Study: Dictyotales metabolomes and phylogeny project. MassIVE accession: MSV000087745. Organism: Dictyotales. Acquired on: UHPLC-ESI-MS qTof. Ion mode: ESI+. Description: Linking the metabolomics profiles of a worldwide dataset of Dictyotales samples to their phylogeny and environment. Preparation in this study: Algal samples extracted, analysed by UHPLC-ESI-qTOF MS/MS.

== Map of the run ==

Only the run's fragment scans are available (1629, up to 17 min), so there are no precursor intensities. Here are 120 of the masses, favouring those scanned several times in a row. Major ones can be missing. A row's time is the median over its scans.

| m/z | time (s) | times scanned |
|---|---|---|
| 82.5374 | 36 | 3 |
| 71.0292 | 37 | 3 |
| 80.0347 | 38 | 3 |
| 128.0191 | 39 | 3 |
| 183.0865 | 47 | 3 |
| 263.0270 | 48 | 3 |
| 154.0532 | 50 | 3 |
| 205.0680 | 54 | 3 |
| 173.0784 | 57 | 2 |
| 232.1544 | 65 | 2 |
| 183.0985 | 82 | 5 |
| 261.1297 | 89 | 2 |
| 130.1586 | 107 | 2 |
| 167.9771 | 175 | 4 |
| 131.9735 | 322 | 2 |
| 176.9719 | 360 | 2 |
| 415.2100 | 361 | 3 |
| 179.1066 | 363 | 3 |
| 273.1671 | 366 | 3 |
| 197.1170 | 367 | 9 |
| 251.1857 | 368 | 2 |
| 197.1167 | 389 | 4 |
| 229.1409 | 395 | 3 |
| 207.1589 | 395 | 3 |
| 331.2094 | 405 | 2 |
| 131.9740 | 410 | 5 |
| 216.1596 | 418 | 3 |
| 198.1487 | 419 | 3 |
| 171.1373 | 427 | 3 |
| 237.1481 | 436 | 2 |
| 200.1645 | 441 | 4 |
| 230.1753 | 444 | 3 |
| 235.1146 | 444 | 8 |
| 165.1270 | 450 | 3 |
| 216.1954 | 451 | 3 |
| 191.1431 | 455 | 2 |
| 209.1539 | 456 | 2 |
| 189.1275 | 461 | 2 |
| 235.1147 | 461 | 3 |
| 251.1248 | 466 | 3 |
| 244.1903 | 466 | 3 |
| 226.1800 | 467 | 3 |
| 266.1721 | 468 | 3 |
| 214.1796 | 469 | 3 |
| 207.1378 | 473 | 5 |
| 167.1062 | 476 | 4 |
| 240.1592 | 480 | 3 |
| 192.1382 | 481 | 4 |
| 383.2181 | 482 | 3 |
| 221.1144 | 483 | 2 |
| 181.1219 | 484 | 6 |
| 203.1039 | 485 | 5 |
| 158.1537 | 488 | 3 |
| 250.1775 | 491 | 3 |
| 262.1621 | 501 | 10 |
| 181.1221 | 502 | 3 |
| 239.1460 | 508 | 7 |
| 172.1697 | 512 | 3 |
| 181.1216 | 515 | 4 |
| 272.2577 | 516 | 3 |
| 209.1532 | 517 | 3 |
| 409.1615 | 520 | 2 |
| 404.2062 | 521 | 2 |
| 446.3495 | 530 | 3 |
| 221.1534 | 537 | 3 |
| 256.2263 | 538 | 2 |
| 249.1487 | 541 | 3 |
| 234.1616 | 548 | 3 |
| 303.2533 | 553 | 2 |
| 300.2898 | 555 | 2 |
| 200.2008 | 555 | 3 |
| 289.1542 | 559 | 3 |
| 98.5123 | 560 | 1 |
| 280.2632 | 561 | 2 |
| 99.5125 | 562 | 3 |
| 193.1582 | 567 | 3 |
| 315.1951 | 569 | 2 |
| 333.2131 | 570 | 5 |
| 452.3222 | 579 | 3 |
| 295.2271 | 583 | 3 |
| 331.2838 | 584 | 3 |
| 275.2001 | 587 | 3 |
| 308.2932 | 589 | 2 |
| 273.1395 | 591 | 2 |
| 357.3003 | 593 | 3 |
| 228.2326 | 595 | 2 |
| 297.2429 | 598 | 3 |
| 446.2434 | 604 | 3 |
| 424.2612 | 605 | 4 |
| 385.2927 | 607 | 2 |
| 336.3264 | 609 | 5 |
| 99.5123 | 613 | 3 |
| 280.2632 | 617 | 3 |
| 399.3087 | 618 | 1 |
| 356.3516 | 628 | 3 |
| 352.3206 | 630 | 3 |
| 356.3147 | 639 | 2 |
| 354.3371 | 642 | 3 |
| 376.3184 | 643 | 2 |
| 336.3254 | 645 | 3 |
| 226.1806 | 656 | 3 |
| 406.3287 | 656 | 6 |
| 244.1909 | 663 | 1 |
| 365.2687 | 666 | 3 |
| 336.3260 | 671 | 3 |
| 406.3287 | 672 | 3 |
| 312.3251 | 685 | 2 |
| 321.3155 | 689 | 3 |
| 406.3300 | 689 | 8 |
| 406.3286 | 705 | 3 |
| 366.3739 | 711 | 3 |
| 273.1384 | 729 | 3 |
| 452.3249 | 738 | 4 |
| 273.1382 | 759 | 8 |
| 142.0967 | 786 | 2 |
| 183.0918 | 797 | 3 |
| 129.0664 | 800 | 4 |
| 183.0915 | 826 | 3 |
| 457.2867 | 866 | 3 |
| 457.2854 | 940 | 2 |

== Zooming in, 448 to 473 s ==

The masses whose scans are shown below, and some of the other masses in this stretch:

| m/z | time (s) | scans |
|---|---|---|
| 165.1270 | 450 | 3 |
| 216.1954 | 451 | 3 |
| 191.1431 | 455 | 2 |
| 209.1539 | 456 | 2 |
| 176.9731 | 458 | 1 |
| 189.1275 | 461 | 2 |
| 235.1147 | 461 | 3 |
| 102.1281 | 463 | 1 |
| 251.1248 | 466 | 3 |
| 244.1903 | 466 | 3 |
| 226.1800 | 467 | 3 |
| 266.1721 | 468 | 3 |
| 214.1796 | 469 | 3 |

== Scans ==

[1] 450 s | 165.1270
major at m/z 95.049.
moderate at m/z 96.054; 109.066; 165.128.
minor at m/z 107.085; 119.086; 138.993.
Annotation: Composition C11H17O+; not identified further. (p = 1.00).
Annotated peaks:
- 95.049 C6H7O+ (C5H10 lost)
- 107.085 C8H11+ (C3H6O lost)
- 119.086 C9H11+ (C2H6O lost)
- 165.128 C11H17O+ precursor

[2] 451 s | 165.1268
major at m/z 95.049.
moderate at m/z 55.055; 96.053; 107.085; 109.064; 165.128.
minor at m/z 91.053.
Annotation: Composition C11H17O+; not identified further. (p = 1.00).
Annotated peaks:
- 55.055 C4H7+
- 91.053 C7H7+ (C4H10O lost)
- 95.049 C6H7O+ (C5H10 lost)
- 107.085 C8H11+ (C3H6O lost)
- 109.064 C7H9O+ (C4H8 lost)
- 165.128 C11H17O+ precursor

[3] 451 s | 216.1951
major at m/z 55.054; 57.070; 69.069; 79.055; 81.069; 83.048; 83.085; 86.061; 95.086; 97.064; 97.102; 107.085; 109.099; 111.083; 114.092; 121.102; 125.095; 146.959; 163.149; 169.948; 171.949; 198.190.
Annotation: Composition C12H26NO2+; not identified further.

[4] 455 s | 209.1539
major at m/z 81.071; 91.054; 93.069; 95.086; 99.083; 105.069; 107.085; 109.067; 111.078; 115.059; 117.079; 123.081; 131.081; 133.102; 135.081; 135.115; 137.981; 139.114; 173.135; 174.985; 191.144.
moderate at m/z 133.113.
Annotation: Composition C13H21O2+; not identified further.

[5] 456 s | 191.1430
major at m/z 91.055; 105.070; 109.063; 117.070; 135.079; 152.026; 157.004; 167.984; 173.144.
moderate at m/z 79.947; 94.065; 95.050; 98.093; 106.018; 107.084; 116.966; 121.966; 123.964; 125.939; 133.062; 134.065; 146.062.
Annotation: Ion formula probably C13H19O+. Much of the strong signal is not assigned to this ion.

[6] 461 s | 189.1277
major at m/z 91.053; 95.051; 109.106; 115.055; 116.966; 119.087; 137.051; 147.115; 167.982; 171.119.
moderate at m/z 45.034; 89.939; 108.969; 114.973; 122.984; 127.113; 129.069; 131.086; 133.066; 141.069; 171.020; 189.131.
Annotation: Ion formula probably C13H17O+. Much of the strong signal is not assigned to this ion.

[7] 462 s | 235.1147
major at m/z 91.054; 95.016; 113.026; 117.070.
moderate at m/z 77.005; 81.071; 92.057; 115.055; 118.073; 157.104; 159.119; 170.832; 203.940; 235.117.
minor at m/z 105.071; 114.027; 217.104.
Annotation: Small ions: 117.070 C9H9+, 115.055 C9H7+, 91.054 C7H7+.

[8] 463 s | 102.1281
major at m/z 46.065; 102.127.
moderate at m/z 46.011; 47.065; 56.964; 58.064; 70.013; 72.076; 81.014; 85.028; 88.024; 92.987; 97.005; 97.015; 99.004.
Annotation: Composition C6H16N+; not identified further. This scan alone may not settle the call.

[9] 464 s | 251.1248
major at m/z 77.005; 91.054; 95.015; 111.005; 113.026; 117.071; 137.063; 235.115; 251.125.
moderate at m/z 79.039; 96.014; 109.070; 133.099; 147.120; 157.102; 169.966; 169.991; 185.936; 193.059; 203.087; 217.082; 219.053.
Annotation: Ion formula probably C12H20NaO4+.

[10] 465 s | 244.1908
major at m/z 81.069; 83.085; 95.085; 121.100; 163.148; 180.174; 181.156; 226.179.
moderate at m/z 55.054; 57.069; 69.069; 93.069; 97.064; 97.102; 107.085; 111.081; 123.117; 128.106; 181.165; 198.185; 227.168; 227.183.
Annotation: Composition C13H26NO3+; not identified further. (p = 1.00).
Annotated peaks:
- 55.054 C4H7+
- 57.069 C4H9+
- 69.069 C5H9+
- 81.069 C6H9+
- 83.085 C6H11+
- 93.069 C7H9+
- 95.085 C7H11+
- 97.064 C6H9O+
- 97.102 C7H13+
- 107.085 C8H11+
- 111.081 C7H11O+
- 123.117 C9H15+
- 128.106 C7H14NO+
- 163.148 C12H19+
- 180.174 C12H22N+ (CH2O2 + H2O lost)
- 198.185 C12H24NO+ (CH2O2 lost)
- 226.179 C13H24NO2+ (H2O lost)

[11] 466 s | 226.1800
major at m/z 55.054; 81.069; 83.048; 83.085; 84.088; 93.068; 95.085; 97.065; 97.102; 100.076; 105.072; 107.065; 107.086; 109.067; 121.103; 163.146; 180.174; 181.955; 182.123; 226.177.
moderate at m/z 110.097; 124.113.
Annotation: Composition C13H24NO2+; not identified further.

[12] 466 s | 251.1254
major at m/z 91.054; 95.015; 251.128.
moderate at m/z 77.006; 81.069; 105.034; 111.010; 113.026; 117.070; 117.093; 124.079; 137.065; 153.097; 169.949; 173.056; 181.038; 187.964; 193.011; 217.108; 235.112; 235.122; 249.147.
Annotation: Small ions: 81.069 C6H9+.

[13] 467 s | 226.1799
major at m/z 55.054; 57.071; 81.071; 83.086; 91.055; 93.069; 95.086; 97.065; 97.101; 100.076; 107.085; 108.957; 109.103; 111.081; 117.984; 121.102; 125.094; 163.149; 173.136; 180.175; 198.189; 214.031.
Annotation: Composition C13H24NO2+; not identified further. (p = 1.00).
Annotated peaks:
- 55.054 C4H7+
- 57.071 C4H9+
- 81.071 C6H9+
- 83.086 C6H11+
- 91.055 C7H7+
- 95.086 C7H11+
- 97.065 C6H9O+
- 97.101 C7H13+
- 100.076 C5H10NO+
- 107.085 C8H11+
- 111.081 C7H11O+
- 121.102 C9H13+
- 163.149 C12H19+ (CH5NO2 lost)
- 180.175 C12H22N+ (CH2O2 lost)

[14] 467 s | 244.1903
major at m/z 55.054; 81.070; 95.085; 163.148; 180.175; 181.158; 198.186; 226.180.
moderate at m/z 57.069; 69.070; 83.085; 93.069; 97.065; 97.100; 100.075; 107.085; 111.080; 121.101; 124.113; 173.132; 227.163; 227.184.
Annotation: Composition C13H26NO3+; not identified further. (p = 1.00). Likely class: Fatty Acyls.
Annotated peaks:
- 55.054 C4H7+
- 57.069 C4H9+
- 69.070 C5H9+
- 81.070 C6H9+
- 83.085 C6H11+
- 93.069 C7H9+
- 95.085 C7H11+
- 97.065 C6H9O+
- 97.100 C7H13+
- 100.075 C5H10NO+
- 107.085 C8H11+
- 111.080 C7H11O+
- 121.101 C9H13+
- 124.113 C8H14N+
- 163.148 C12H19+
- 173.132 C13H17+
- 180.175 C12H22N+ (CH2O2 + H2O lost)
- 181.158 C12H21O+ (CH5NO2 lost)
- 226.180 C13H24NO2+ (H2O lost)
- 227.163 C13H23O3+ (NH3 lost)

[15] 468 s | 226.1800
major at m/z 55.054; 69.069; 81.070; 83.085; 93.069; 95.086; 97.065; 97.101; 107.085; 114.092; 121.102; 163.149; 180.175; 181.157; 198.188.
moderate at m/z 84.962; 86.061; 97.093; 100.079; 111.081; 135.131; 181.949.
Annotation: Composition C13H24NO2+; not identified further. (p = 1.00).
Annotated peaks:
- 55.054 C4H7+
- 69.069 C5H9+
- 81.070 C6H9+
- 83.085 C6H11+
- 95.086 C7H11+
- 97.065 C6H9O+
- 97.101 C7H13+
- 107.085 C8H11+
- 111.081 C7H11O+
- 114.092 C6H12NO+
- 180.175 C12H22N+ (CH2O2 lost)

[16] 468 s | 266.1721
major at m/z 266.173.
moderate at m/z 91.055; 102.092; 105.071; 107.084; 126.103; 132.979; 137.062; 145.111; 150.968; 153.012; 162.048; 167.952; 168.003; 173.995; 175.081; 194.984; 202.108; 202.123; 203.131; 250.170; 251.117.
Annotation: Composition C13H25NNaO3+; not identified further. Another ion of the same compound would help confirm this.

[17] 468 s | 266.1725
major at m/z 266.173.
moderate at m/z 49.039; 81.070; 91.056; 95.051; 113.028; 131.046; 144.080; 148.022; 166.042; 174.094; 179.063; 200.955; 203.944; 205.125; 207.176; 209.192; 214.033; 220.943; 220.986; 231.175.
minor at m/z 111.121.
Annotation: Composition C13H25NNaO3+; not identified further. Another ion of the same compound would help confirm this.

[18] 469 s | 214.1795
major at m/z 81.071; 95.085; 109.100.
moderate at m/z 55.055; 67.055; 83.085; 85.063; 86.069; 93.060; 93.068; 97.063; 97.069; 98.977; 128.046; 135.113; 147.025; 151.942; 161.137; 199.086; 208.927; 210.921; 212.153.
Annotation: Composition C12H24NO2+; not identified further. (p = 0.97).
Annotated peaks:
- 55.055 C4H7+
- 67.055 C5H7+
- 81.071 C6H9+
- 83.085 C6H11+
- 95.085 C7H11+
- 109.100 C8H13+

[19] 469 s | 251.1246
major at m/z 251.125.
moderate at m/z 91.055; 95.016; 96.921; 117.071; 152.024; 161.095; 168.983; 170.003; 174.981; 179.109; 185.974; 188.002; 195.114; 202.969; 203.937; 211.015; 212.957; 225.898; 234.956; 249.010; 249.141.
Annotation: Ion formula probably C12H20NaO4+. This scan alone may not settle the call.

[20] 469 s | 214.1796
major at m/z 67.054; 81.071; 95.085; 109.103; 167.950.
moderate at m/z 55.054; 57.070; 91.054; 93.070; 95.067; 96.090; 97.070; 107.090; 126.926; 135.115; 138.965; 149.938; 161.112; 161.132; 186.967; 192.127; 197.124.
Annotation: Composition C12H24NO2+; not identified further. Much of the strong signal is not assigned to this ion.

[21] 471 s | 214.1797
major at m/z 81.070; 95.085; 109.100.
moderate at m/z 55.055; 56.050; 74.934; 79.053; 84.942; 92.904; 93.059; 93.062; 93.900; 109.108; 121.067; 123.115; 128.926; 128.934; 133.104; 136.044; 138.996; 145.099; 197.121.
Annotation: Composition C12H24NO2+; not identified further. (p = 0.98).
Annotated peaks:
- 55.055 C4H7+
- 79.053 C6H7+
- 81.070 C6H9+
- 95.085 C7H11+
- 109.100 C8H13+

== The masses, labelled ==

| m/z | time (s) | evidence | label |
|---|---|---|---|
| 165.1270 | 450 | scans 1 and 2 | C11H17O+ |
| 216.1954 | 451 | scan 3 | probably C12H26NO2+ |
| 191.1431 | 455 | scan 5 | tentatively C13H19O+ (the spectrum may be mixed) |
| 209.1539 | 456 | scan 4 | probably C13H21O2+ |
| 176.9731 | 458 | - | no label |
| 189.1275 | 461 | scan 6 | tentatively C13H17O+ (the spectrum may be mixed) |
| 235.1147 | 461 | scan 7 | no label |
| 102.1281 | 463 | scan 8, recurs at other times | probably C6H16N+ (perhaps background, or a peak's tail) |
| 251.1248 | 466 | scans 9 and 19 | tentatively C12H20NaO4+ |
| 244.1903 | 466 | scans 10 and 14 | C13H26NO3+ |
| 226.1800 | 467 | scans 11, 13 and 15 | probably C13H24NO2+ |
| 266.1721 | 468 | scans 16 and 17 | probably C13H25NNaO3+ |
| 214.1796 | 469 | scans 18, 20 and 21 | C12H24NO2+ |